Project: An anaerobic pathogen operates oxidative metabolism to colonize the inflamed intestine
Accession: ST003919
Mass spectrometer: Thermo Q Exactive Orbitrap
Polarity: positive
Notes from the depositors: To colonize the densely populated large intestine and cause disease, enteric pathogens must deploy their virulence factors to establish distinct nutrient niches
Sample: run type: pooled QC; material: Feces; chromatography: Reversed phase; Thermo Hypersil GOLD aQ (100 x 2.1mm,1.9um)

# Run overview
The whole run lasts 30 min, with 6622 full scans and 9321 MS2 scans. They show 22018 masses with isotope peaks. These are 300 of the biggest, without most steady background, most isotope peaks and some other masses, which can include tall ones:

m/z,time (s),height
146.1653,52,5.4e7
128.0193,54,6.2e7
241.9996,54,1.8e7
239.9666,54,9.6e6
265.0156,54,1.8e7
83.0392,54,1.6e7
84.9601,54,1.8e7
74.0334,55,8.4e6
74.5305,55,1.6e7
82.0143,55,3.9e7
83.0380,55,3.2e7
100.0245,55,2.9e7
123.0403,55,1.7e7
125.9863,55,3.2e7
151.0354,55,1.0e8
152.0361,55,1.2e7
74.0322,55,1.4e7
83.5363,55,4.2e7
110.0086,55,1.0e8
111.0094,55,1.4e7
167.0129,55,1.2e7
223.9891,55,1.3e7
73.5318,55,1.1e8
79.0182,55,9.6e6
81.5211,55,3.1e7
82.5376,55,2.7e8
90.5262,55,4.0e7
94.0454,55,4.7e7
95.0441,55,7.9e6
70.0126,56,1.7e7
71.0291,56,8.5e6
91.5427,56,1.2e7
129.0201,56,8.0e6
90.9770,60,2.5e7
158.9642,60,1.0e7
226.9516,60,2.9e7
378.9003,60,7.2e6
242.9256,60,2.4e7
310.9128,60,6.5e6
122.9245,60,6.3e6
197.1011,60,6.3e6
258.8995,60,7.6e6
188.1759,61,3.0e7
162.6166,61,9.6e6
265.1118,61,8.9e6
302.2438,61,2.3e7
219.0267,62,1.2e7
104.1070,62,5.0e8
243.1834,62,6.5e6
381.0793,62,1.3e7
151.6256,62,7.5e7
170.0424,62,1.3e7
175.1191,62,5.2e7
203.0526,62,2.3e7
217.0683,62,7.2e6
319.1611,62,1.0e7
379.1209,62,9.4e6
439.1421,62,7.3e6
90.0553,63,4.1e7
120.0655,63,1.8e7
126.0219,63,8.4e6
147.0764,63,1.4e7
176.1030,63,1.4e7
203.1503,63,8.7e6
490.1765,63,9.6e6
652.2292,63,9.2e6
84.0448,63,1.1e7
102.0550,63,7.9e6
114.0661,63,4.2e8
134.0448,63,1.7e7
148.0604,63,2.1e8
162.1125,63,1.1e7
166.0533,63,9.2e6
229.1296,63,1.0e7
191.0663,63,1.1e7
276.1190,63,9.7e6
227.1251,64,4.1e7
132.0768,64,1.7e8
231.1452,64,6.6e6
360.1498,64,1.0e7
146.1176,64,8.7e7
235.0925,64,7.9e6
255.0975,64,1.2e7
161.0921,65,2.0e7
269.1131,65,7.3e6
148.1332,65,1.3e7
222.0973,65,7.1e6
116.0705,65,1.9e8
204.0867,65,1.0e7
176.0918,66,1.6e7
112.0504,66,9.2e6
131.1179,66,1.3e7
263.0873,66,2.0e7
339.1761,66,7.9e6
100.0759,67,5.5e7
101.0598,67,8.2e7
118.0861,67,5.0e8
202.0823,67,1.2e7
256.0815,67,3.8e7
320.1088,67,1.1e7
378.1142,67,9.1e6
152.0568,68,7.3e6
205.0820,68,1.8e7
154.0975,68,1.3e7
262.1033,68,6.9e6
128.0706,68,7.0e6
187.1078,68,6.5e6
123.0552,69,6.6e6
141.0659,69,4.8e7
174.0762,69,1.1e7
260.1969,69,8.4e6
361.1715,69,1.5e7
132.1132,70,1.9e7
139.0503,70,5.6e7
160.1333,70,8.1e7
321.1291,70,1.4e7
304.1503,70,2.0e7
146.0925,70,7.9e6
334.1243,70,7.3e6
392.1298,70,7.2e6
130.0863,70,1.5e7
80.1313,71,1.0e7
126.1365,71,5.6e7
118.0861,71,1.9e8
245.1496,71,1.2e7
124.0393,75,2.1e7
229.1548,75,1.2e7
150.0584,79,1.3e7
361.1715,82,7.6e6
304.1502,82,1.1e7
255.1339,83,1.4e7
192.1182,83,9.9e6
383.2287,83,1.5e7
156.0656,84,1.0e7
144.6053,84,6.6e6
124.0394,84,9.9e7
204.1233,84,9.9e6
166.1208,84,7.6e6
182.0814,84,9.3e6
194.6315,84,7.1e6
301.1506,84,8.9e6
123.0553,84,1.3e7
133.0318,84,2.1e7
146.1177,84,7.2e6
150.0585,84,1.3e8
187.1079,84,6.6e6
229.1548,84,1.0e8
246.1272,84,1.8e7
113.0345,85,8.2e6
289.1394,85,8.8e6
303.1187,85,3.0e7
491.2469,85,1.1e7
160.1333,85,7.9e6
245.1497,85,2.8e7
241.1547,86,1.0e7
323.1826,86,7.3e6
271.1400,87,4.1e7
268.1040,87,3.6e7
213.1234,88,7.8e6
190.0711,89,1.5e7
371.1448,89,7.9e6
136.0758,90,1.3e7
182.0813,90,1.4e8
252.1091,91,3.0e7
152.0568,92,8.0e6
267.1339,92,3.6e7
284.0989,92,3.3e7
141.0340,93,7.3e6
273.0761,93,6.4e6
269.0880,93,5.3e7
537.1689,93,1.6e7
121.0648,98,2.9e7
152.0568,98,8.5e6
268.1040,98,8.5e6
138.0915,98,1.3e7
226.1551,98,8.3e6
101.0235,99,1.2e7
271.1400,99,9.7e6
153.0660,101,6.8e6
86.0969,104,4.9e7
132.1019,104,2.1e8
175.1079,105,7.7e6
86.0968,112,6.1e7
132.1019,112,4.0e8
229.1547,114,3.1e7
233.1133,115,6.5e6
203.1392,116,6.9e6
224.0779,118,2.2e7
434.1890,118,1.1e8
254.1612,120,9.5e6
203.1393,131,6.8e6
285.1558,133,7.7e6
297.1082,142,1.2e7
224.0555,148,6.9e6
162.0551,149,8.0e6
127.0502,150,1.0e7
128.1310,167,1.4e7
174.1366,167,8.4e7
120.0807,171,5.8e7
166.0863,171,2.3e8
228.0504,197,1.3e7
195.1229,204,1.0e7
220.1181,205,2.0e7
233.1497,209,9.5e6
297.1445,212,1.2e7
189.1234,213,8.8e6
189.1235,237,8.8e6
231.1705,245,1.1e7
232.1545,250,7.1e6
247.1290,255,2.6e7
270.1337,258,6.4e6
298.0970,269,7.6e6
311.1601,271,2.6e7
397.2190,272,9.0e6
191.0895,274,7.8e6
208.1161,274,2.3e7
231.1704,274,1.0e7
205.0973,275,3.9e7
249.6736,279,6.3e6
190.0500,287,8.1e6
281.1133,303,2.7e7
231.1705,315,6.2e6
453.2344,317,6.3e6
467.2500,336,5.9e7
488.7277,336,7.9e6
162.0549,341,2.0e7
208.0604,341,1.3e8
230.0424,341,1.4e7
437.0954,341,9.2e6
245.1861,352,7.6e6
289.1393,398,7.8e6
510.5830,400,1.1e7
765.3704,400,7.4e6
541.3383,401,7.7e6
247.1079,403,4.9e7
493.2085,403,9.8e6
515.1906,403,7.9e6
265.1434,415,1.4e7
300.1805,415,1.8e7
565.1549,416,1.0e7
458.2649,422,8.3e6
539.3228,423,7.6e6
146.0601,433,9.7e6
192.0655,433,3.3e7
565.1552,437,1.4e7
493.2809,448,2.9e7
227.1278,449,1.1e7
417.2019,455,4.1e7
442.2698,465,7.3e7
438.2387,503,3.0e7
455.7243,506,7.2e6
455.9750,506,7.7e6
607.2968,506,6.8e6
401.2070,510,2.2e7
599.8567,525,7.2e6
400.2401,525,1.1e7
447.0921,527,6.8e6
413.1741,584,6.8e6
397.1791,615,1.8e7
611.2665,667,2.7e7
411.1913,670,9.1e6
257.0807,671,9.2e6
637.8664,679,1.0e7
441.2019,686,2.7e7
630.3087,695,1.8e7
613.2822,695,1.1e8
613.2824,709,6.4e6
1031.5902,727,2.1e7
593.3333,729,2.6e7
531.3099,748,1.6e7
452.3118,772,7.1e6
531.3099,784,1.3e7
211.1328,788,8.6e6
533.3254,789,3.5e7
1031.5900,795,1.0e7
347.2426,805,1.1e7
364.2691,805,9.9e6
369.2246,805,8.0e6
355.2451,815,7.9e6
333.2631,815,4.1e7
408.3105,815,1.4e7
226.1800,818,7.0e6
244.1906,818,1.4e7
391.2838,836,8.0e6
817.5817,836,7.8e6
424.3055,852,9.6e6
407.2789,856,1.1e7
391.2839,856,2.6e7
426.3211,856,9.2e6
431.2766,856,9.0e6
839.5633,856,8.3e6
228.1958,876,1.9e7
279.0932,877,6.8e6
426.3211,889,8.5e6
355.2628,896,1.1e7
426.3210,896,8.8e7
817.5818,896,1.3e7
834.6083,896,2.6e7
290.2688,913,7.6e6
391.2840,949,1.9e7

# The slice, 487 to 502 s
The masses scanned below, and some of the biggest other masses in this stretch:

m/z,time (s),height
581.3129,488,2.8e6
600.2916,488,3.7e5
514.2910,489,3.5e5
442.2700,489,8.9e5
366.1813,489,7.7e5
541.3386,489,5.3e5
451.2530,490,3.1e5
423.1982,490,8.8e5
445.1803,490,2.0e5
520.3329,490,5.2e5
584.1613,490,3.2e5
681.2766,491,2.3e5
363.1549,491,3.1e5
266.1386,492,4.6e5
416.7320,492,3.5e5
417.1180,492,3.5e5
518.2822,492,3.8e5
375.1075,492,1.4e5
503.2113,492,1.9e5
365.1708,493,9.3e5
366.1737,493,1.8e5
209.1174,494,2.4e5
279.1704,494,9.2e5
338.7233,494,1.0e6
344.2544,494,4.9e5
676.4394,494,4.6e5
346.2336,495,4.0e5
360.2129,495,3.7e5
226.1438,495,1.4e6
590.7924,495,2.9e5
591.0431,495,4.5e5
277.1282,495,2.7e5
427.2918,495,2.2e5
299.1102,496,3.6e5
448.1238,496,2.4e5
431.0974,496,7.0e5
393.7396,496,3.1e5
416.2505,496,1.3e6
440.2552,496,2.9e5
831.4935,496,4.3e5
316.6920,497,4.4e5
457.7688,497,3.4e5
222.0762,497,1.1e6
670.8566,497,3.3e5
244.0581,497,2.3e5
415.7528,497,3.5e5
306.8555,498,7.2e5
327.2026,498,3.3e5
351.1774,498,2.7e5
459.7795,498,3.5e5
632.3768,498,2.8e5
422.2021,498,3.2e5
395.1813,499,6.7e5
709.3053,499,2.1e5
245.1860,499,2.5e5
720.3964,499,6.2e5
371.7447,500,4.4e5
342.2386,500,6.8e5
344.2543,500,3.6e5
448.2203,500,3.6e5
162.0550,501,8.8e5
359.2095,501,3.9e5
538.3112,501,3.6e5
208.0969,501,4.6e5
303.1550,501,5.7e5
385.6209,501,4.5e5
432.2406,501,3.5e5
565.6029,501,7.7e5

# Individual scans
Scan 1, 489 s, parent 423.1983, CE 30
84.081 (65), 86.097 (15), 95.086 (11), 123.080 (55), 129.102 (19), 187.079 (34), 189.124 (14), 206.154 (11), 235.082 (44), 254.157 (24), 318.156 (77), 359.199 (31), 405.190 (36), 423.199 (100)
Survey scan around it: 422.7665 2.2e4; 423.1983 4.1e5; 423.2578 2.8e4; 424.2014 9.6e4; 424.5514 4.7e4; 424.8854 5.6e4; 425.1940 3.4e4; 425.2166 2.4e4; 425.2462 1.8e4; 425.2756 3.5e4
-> Ion C18H35N2O5S2+, likely [M+H]+ of C18H34N2O5S2; structure open. Likely class: Carboxylic acids and derivatives.
Peak assignments: 423.199 = C18H35N2O5S2+ precursor; 359.199 = C17H31N2O4S+ (CH4OS lost); 318.156 = C15H28NO2S2+; 254.157 = C14H24NOS+; 235.082 = C10H19O2S2+; 206.154 = C13H20NO+; 189.124 = C8H17N2O3+; 187.079 = C9H15O2S+; 129.102 = C6H13N2O+; 123.080 = C8H11O+; 95.086 = C7H11+; 86.097 = C5H12N+; 84.081 = C5H10N+

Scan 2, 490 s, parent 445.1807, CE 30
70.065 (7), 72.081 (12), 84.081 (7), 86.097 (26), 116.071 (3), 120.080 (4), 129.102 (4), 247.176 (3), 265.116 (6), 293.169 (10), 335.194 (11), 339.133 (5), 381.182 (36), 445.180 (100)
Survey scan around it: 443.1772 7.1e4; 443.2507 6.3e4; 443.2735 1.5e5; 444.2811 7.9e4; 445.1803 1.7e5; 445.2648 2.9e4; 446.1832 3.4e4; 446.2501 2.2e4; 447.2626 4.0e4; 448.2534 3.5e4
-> Comes out with scan 1, and the two masses fit one molecule, C18H34N2O5S2, as [M+H]+ there and [M+Na]+ here. The ion is then C18H34N2NaO5S2+.
Peak assignments: 445.180 = C18H34N2NaO5S2+ precursor; 381.182 = C17H30N2NaO4S+ (CH4OS lost); 339.133 = C17H25NO2S2+•; 335.194 = C16H28N2NaO4+; 293.169 = C16H25N2OS+; 265.116 = C11H18N2NaO4+; 129.102 = C6H13N2O+; 120.080 = C8H10N+; 116.071 = C5H10NO2+; 86.097 = C5H12N+; 84.081 = C5H10N+; 72.081 = C4H10N+; 70.065 = C4H8N+

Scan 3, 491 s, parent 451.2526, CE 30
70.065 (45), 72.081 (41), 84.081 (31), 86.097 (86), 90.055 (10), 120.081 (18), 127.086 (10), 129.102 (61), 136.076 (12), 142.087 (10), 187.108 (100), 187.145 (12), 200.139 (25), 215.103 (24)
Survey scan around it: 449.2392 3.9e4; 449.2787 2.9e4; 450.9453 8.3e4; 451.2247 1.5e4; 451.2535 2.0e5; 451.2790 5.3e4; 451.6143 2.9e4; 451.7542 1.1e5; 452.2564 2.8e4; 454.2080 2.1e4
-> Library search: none. Candidate ion formulas, none certain: C17H35N6O8+ 0.28. Low-mass fragments fit 142.087 C7H12NO2+, 136.076 C8H10NO+, 129.102 C6H13N2O+, 127.086 C6H11N2O+, 120.081 C8H10N+, 90.055 C3H8NO2+, 86.097 C5H12N+, 84.081 C5H10N+, 72.081 C4H10N+, 70.065 C4H8N+. The spectrum may be mixed.

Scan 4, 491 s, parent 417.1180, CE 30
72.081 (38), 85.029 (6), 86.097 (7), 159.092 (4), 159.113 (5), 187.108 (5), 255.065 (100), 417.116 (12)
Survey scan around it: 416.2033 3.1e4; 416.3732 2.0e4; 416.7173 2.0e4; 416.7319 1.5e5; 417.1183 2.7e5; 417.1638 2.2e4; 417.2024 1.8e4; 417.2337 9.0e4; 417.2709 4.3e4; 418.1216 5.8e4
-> Likely Daidzin, O=c1c(-c2ccc(O)cc2)coc2cc(OC3OC(CO)C(O)C(O)C3O)ccc12 or a close isomer (C21H20O9, [M+H]+). The spectrum may be mixed.
Peak assignments: 417.116 = C21H21O9+ precursor; 255.065 = C15H11O4+; 85.029 = C4H5O2+

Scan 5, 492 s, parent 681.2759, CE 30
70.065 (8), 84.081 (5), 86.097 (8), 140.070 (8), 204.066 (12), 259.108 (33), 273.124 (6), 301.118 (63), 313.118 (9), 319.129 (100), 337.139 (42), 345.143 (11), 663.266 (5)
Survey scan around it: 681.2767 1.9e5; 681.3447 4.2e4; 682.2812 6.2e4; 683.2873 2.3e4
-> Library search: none. Candidate ion formulas, none certain: C25H51N2O15P2+ 0.15. Low-mass fragments fit 140.070 C7H10NO2+, 86.097 C5H12N+, 70.065 C4H8N+.

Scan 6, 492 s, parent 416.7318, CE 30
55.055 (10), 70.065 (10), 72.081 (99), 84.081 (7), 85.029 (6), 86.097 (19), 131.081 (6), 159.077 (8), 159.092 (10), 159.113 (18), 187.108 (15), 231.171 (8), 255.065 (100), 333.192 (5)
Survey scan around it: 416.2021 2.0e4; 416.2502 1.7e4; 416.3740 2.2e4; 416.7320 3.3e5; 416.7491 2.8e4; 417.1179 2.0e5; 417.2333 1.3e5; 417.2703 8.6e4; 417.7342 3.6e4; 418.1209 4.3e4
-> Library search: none. No formula scored well. Low-mass fragments fit 159.113 C7H15N2O2+, 159.092 C10H11N2+, 159.077 C6H11N2O3+, 131.081 C5H11N2O2+, 86.097 C5H12N+, 85.029 C4H5O2+, 84.081 C5H10N+, 72.081 C4H10N+, 70.065 C4H8N+, 55.055 C4H7+. The spectrum may be mixed.

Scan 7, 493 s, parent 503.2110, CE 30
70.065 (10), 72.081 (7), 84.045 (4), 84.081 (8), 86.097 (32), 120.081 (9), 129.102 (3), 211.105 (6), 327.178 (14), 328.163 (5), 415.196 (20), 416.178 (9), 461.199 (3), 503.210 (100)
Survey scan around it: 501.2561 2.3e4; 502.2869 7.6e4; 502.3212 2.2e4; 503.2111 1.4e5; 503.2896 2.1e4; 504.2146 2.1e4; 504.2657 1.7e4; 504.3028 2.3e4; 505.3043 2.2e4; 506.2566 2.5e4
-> Ion C22H32N4NaO8+, likely [M+Na]+ of C22H32N4O8; structure open. Another ion of the same compound would help confirm this.
Peak assignments: 503.210 = C22H32N4NaO8+ precursor; 416.178 = C19H27N3NaO6+ (C3H5NO2 lost); 415.196 = C19H28N4NaO5+ (C3H4O3 lost); 328.163 = C16H23N3NaO3+; 211.105 = C8H16N2NaO3+; 129.102 = C6H13N2O+; 120.081 = C8H10N+; 86.097 = C5H12N+; 84.081 = C5H10N+; 84.045 = C4H6NO+; 72.081 = C4H10N+; 70.065 = C4H8N+

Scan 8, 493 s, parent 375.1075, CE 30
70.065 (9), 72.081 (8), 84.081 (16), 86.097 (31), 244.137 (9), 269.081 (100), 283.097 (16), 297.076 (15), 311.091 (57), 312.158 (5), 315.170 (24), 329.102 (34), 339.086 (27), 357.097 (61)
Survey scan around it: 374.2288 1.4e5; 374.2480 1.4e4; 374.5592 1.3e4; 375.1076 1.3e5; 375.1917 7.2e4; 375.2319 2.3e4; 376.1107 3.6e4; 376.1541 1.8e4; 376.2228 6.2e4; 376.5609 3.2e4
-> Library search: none. No formula scored well. Losses from the precursor: H2O to 357.097, 2 H2O to 339.086, CH2O2 to 329.102, CH2O2 + H2O to 311.091. Low-mass fragments fit 86.097 C5H12N+, 84.081 C5H10N+, 72.081 C4H10N+, 70.065 C4H8N+.

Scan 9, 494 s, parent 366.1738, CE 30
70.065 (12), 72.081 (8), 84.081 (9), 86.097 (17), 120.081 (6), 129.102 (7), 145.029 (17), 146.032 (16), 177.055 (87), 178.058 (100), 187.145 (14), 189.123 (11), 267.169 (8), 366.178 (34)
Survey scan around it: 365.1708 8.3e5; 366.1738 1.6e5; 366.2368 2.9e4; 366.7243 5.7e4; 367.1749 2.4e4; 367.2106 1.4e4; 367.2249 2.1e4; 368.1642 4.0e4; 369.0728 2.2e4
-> Ion C18H25N2O6+, likely [M+H]+ of C18H24N2O6; structure open. What was isolated is the M+1 isotope of that ion.

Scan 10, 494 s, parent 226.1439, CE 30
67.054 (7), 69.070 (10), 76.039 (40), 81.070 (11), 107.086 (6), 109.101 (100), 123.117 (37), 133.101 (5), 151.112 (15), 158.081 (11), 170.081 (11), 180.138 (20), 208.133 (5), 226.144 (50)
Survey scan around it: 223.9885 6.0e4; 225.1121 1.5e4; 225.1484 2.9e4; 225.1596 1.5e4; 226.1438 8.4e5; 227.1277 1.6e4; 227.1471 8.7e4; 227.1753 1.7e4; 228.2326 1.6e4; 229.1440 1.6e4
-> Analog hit: *N=CC(=O)O with * = one 8:1 acyl chain | [M+H]+ | delta +28.0313 | +C2H4. So [M+H]+ of C12H19NO3. The link is tentative.
Peak assignments: 226.144 = C12H20NO3+ precursor; 180.138 = C11H18NO+ (CH2O2 lost); 151.112 = C10H15O+ (C2H5NO2 lost); 133.101 = C10H13+ (C2H7NO3 lost); 123.117 = C9H15+; 109.101 = C8H13+; 107.086 = C8H11+; 81.070 = C6H9+; 76.039 = C2H6NO2+; 67.054 = C5H7+

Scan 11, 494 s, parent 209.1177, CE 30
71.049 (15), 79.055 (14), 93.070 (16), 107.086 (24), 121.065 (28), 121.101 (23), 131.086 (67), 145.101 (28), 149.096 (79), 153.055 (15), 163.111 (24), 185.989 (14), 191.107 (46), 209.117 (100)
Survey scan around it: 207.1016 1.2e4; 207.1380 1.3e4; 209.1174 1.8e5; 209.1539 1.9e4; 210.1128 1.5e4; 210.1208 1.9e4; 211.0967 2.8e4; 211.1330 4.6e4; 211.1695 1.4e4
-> [M+H-H2O]+ of C12H18O4; a weak lead is 12-hydroxyjasmonic acid, O=C(O)CC1CCC(=O)C1CC=CCCO or something close to it.
Structure candidates for C12H18O4 [M+H-H2O]+, most likely first: 12-hydroxyjasmonic acid, O=C(O)CC1CCC(=O)C1CC=CCCO 11%; 4'-hydroxyjasmonic acid, CC(O)C=CCC1C(=O)CCC1CC(=O)O 6%; other 83%
Peak assignments: 209.117 = C12H17O3+ precursor; 191.107 = C12H15O2+ (H2O lost); 163.111 = C11H15O+ (CH2O2 lost); 153.055 = C8H9O3+ (C4H8 lost); 149.096 = C10H13O+ (C2H4O2 lost); 145.101 = C11H13+ (CH2O2 + H2O lost); 131.086 = C10H11+ (C2H6O3 lost); 121.101 = C9H13+ (C3H4O3 lost); 121.065 = C8H9O+ (C4H8O2 lost); 107.086 = C8H11+; 93.070 = C7H9+; 79.055 = C6H7+; 71.049 = C4H7O+

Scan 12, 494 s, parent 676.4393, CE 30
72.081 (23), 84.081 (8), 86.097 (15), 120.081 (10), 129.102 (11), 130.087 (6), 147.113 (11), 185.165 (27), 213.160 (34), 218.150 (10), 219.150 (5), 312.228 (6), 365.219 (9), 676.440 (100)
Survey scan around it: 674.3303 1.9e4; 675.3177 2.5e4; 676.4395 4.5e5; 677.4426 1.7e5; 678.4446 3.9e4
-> Ion C34H58N7O7+, likely [M+H]+ of C34H57N7O7; structure open.
Peak assignments: 676.440 = C34H58N7O7+ precursor; 365.219 = C18H29N4O4+; 312.228 = C16H30N3O3+; 219.150 = C13H19N2O+; 218.150 = C9H20N3O3+; 213.160 = C11H21N2O2+; 185.165 = C10H21N2O+; 147.113 = C6H15N2O2+; 130.087 = C6H12NO2+; 129.102 = C6H13N2O+; 120.081 = C8H10N+; 86.097 = C5H12N+; 84.081 = C5H10N+; 72.081 = C4H10N+

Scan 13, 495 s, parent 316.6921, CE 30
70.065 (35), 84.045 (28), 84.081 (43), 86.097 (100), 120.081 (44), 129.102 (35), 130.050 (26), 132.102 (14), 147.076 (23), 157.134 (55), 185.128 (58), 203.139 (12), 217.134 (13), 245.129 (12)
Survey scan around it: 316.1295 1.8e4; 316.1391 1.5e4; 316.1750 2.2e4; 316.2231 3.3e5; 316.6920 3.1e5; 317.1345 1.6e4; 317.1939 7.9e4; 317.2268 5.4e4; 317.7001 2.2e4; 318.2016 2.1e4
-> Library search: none. No formula scored well. Low-mass fragments fit 86.097 C5H12N+, 84.081 C5H10N+, 84.045 C4H6NO+, 70.065 C4H8N+. The spectrum may be mixed.

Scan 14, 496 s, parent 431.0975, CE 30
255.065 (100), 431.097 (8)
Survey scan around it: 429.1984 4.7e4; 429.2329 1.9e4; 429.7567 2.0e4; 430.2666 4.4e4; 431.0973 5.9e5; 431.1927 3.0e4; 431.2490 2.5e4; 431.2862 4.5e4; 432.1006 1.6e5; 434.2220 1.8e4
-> Ion C21H19O10+, likely [M+H]+ of C21H18O10; structure open.
Peak assignments: 431.097 = C21H19O10+ precursor; 255.065 = C15H11O4+

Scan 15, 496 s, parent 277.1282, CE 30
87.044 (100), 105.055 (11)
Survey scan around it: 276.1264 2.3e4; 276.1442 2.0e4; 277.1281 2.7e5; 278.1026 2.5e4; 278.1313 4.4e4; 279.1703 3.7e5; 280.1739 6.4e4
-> Ion C12H21O7+, likely [M+H]+ of C12H20O7; structure open.
Structure candidates for C12H20O7 [M+H]+, most likely first: 3R-[3R-(3R-Hydroxybutyryloxy)-butyryloxy)buteric acid, CC(O)CC(=O)OC(C)CC(=O)OC(C)CC(=O)O 41%; other 59%
Peak assignments: 105.055 = C4H9O3+; 87.044 = C4H7O2+

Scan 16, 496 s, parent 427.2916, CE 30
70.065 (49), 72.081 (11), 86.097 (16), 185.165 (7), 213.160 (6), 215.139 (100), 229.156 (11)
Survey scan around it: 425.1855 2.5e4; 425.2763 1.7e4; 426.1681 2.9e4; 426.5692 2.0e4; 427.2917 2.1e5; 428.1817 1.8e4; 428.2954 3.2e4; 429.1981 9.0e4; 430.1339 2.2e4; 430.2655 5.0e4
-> Ion C21H39N4O5+, likely [M+H]+ of C21H38N4O5; structure open.
Structure candidates for C21H38N4O5 [M+H]+, most likely first: CC(C)CC(NC(=O)C(N)C(C)C)C(=O)N1CCCC1C(=O)NC(C(=O)O)C(C)C 15%; CCC(C)C(NC(=O)C(N)C(C)C)C(=O)N1CCCC1C(=O)NC(C(=O)O)C(C)C (in silico) 7%; other 78%
Peak assignments: 229.156 = C11H21N2O3+; 215.139 = C10H19N2O3+; 213.160 = C11H21N2O2+; 185.165 = C10H21N2O+; 86.097 = C5H12N+; 72.081 = C4H10N+; 70.065 = C4H8N+

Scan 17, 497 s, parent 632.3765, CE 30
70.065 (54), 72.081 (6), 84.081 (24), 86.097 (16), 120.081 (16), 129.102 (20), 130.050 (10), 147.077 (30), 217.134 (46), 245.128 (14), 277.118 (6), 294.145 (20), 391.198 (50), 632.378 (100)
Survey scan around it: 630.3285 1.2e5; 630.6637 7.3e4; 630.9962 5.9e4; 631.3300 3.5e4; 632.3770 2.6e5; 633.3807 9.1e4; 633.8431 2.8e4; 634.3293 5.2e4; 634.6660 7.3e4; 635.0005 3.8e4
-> Ion C31H50N7O7+, likely [M+H]+ of C31H49N7O7; structure open. Likely class: Polypeptides.
Peak assignments: 632.378 = C31H50N7O7+ precursor; 391.198 = C19H27N4O5+; 294.145 = C14H20N3O4+; 277.118 = C14H17N2O4+; 245.128 = C14H17N2O2+; 217.134 = C13H17N2O+; 147.077 = C5H11N2O3+; 130.050 = C5H8NO3+; 129.102 = C6H13N2O+; 120.081 = C8H10N+; 86.097 = C5H12N+; 84.081 = C5H10N+; 72.081 = C4H10N+; 70.065 = C4H8N+

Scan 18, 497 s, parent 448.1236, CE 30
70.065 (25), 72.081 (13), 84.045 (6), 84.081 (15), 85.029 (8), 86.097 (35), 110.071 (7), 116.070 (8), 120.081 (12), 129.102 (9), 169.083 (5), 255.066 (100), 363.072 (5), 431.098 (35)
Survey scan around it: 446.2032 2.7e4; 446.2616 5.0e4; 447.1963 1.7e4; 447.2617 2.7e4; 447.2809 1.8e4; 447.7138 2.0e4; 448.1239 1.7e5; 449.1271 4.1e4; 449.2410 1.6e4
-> Comes out with scan 14, and together they fit one molecule, C21H18O10, as [M+H]+ there and [M+NH4]+ here. That would make the ion C21H22NO10+.
Peak assignments: 431.098 = C21H19O10+ (NH3 lost); 363.072 = C17H15O9+ (C4H7NO lost); 255.066 = C15H11O4+; 85.029 = C4H5O2+

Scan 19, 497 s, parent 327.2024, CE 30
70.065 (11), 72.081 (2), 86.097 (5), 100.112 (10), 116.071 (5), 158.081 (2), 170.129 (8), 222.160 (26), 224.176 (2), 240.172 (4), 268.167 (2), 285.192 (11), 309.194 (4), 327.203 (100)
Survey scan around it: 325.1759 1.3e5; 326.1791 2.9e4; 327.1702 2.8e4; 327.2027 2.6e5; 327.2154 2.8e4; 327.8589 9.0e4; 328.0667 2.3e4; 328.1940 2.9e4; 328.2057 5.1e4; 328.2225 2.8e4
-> Ion C15H27N4O4+, likely [M+H]+ of C15H26N4O4; structure open. Likely class: Carboxylic acids and derivatives.
Peak assignments: 327.203 = C15H27N4O4+ precursor; 285.192 = C13H25N4O3+ (C2H2O lost); 268.167 = C13H22N3O3+ (C2H5NO lost); 240.172 = C12H22N3O2+ (C3H5NO2 lost); 224.176 = C12H22N3O+; 222.160 = C12H20N3O+; 170.129 = C8H16N3O+; 158.081 = C7H12NO3+; 116.071 = C5H10NO2+; 100.112 = C6H14N+; 86.097 = C5H12N+; 72.081 = C4H10N+; 70.065 = C4H8N+

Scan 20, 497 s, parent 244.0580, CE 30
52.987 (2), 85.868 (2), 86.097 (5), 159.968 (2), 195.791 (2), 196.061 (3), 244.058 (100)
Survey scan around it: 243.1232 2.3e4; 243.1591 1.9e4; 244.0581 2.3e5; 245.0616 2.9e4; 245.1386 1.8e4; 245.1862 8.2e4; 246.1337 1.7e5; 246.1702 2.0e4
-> Tentative composition C11H11NNaO4+. Another ion of the same compound would help confirm this.

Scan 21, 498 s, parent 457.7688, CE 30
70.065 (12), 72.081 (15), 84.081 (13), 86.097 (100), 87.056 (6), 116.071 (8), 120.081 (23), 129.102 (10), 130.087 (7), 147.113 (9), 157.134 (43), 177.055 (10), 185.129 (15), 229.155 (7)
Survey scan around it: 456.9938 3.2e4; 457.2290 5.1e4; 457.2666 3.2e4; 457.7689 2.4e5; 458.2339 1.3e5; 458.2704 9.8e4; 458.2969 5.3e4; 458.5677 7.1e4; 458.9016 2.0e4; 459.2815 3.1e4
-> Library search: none. No formula scored well. Low-mass fragments fit 157.134 C8H17N2O+, 147.113 C6H15N2O2+, 130.087 C6H12NO2+, 129.102 C6H13N2O+, 120.081 C8H10N+, 116.071 C5H10NO2+, 87.056 C3H7N2O+, 86.097 C5H12N+, 84.081 C5H10N+, 72.081 C4H10N+, 70.065 C4H8N+. The spectrum may be mixed.

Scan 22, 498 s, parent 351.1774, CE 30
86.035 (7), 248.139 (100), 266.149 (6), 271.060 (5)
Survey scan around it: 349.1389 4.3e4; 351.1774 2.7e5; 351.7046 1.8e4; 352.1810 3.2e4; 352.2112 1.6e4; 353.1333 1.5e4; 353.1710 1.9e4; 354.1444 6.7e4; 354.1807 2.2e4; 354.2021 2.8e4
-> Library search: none. No formula scored well.

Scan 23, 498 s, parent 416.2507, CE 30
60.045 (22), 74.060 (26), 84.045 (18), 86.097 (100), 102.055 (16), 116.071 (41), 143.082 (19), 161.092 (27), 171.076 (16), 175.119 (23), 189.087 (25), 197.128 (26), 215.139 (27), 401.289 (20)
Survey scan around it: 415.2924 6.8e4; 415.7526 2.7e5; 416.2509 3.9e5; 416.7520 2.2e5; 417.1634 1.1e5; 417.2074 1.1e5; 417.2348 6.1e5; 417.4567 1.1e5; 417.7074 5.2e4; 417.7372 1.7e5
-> Ion C18H34N5O6+, likely [M+H]+ of C18H33N5O6; structure open. This scan alone may not settle the call. The spectrum may be mixed.
Peak assignments: 215.139 = C10H19N2O3+; 197.128 = C10H17N2O2+; 189.087 = C7H13N2O4+; 175.119 = C6H15N4O2+; 171.076 = C7H11N2O3+; 161.092 = C6H13N2O3+; 143.082 = C6H11N2O2+; 116.071 = C5H10NO2+; 102.055 = C4H8NO2+; 86.097 = C5H12N+; 84.045 = C4H6NO+; 74.060 = C3H8NO+; 60.045 = C2H6NO+

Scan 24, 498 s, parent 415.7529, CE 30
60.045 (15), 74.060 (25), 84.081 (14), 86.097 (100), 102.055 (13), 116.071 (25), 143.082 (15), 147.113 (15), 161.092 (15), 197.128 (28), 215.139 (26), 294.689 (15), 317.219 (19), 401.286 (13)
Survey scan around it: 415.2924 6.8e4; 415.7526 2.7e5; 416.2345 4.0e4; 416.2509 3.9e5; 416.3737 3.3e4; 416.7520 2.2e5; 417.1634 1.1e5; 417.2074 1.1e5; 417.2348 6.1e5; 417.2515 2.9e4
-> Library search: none. No formula scored well. Low-mass fragments fit 161.092 C6H13N2O3+, 147.113 C6H15N2O2+, 143.082 C6H11N2O2+, 116.071 C5H10NO2+, 102.055 C4H8NO2+, 86.097 C5H12N+, 84.081 C5H10N+, 74.060 C3H8NO+, 60.045 C2H6NO+. The spectrum may be mixed.

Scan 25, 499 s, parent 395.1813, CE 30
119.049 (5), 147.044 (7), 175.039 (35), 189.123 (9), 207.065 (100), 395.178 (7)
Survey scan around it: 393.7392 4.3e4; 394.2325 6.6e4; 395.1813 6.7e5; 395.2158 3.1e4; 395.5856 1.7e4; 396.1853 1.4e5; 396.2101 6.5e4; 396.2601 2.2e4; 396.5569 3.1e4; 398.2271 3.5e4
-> Ion C19H27N2O7+, likely [M+H]+ of C19H26N2O7; structure open.
Structure candidates for C19H26N2O7 [M+H]+, most likely first: COc1cc(C=CC(=O)NCCCCC(NC(C)=O)C(=O)O)cc(OC)c1O (in silico) 20%; other 80%
Peak assignments: 395.178 = C19H27N2O7+ precursor; 207.065 = C11H11O4+; 189.123 = C8H17N2O3+; 175.039 = C10H7O3+; 147.044 = C9H7O2+; 119.049 = C8H7O+

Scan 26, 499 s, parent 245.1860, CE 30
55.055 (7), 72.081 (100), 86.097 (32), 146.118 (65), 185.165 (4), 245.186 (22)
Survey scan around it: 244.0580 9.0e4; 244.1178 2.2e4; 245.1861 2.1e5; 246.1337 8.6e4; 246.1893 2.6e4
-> Ion C12H25N2O3+, likely [M+H]+ of C12H24N2O3; structure open.
Peak assignments: 245.186 = C12H25N2O3+ precursor; 185.165 = C10H21N2O+ (C2H4O2 lost); 146.118 = C7H16NO2+ (C5H9NO lost); 86.097 = C5H12N+; 72.081 = C4H10N+; 55.055 = C4H7+

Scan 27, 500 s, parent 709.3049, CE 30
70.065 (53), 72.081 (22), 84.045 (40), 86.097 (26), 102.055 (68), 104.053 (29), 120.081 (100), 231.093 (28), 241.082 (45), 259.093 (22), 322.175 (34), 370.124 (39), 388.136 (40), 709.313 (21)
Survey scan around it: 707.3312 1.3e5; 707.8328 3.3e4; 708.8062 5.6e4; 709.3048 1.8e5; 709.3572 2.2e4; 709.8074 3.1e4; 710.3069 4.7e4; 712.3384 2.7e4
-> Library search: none. No formula scored well. Low-mass fragments fit 120.081 C8H10N+, 102.055 C4H8NO2+, 86.097 C5H12N+, 84.045 C4H6NO+, 72.081 C4H10N+, 70.065 C4H8N+.

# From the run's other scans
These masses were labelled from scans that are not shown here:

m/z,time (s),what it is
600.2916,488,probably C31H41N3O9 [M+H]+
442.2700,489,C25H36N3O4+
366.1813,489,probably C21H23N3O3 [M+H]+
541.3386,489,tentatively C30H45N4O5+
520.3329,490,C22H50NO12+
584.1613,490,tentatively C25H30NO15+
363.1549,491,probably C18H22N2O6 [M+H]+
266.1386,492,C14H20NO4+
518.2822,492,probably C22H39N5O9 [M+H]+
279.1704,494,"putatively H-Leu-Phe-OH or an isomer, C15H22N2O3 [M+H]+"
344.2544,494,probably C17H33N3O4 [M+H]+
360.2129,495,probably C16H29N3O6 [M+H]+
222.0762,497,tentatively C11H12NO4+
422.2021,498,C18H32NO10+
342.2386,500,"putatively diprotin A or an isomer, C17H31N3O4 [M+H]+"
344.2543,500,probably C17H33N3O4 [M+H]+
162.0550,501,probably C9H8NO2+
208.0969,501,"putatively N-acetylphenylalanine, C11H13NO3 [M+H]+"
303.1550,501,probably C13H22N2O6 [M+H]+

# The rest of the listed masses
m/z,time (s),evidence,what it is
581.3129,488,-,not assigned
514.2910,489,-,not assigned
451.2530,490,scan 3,not assigned
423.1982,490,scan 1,probably C18H34N2O5S2 [M+H]+
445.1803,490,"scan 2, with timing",probably [M+Na]+ of the molecule that gives 423.1982 (C18H34N2O5S2)
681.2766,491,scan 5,not assigned
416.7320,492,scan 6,not assigned
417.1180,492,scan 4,"likely Daidzin or an isomer, C21H20O9 [M+H]+ (the spectrum may be mixed)"
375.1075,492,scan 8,not assigned
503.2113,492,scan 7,probably C22H32N4O8 [M+Na]+
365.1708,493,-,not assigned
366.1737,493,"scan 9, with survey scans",probably an isotope peak of 365.1708
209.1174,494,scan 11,"tentatively 12-hydroxyjasmonic acid or an isomer, C12H18O4 [M+H-H2O]+"
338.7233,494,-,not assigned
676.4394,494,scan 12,probably C34H57N7O7 [M+H]+
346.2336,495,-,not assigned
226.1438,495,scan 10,probably C12H19NO3 [M+H]+
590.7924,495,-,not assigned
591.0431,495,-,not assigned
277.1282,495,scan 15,probably C12H20O7 [M+H]+
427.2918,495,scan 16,probably C21H38N4O5 [M+H]+
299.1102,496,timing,probably [M+Na]+ of the molecule that gives 277.1282 (C12H20O7)
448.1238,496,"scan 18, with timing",probably [M+NH4]+ of the molecule that gives 431.0974 (C21H18O10)
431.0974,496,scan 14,probably C21H18O10 [M+H]+
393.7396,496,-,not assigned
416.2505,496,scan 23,probably C18H33N5O6 [M+H]+ (the spectrum may be mixed)
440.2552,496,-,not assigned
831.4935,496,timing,probably [2M+H]+ of the molecule that gives 416.2505 (C18H33N5O6)
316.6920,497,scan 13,not assigned
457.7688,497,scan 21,not assigned
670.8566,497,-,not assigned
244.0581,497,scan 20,tentatively C11H11NNaO4+
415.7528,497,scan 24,not assigned
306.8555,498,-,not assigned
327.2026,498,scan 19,probably C15H26N4O4 [M+H]+
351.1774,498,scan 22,not assigned
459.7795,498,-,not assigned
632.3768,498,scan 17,probably C31H49N7O7 [M+H]+
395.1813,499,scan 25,probably C19H26N2O7 [M+H]+
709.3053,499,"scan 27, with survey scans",probably an isotope peak of 708.8068
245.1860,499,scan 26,probably C12H24N2O3 [M+H]+
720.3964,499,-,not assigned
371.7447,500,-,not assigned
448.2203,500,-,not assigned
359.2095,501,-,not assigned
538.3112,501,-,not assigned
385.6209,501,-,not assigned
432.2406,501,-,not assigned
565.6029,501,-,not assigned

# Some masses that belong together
- At 490 s, 2 masses probably come from one molecule, C18H34N2O5S2: 423.1982 [M+H]+ and 445.1803 [M+Na]+.
- At 495 s, 2 masses probably come from one molecule, C12H20O7: 277.1282 [M+H]+ and 299.1102 [M+Na]+.
- At 496 s, 2 masses probably come from one molecule, C21H18O10: 431.0974 [M+H]+ and 448.1238 [M+NH4]+.
- At 496 s, 2 masses probably come from one molecule, C18H33N5O6: 416.2505 [M+H]+ and 831.4935 [2M+H]+.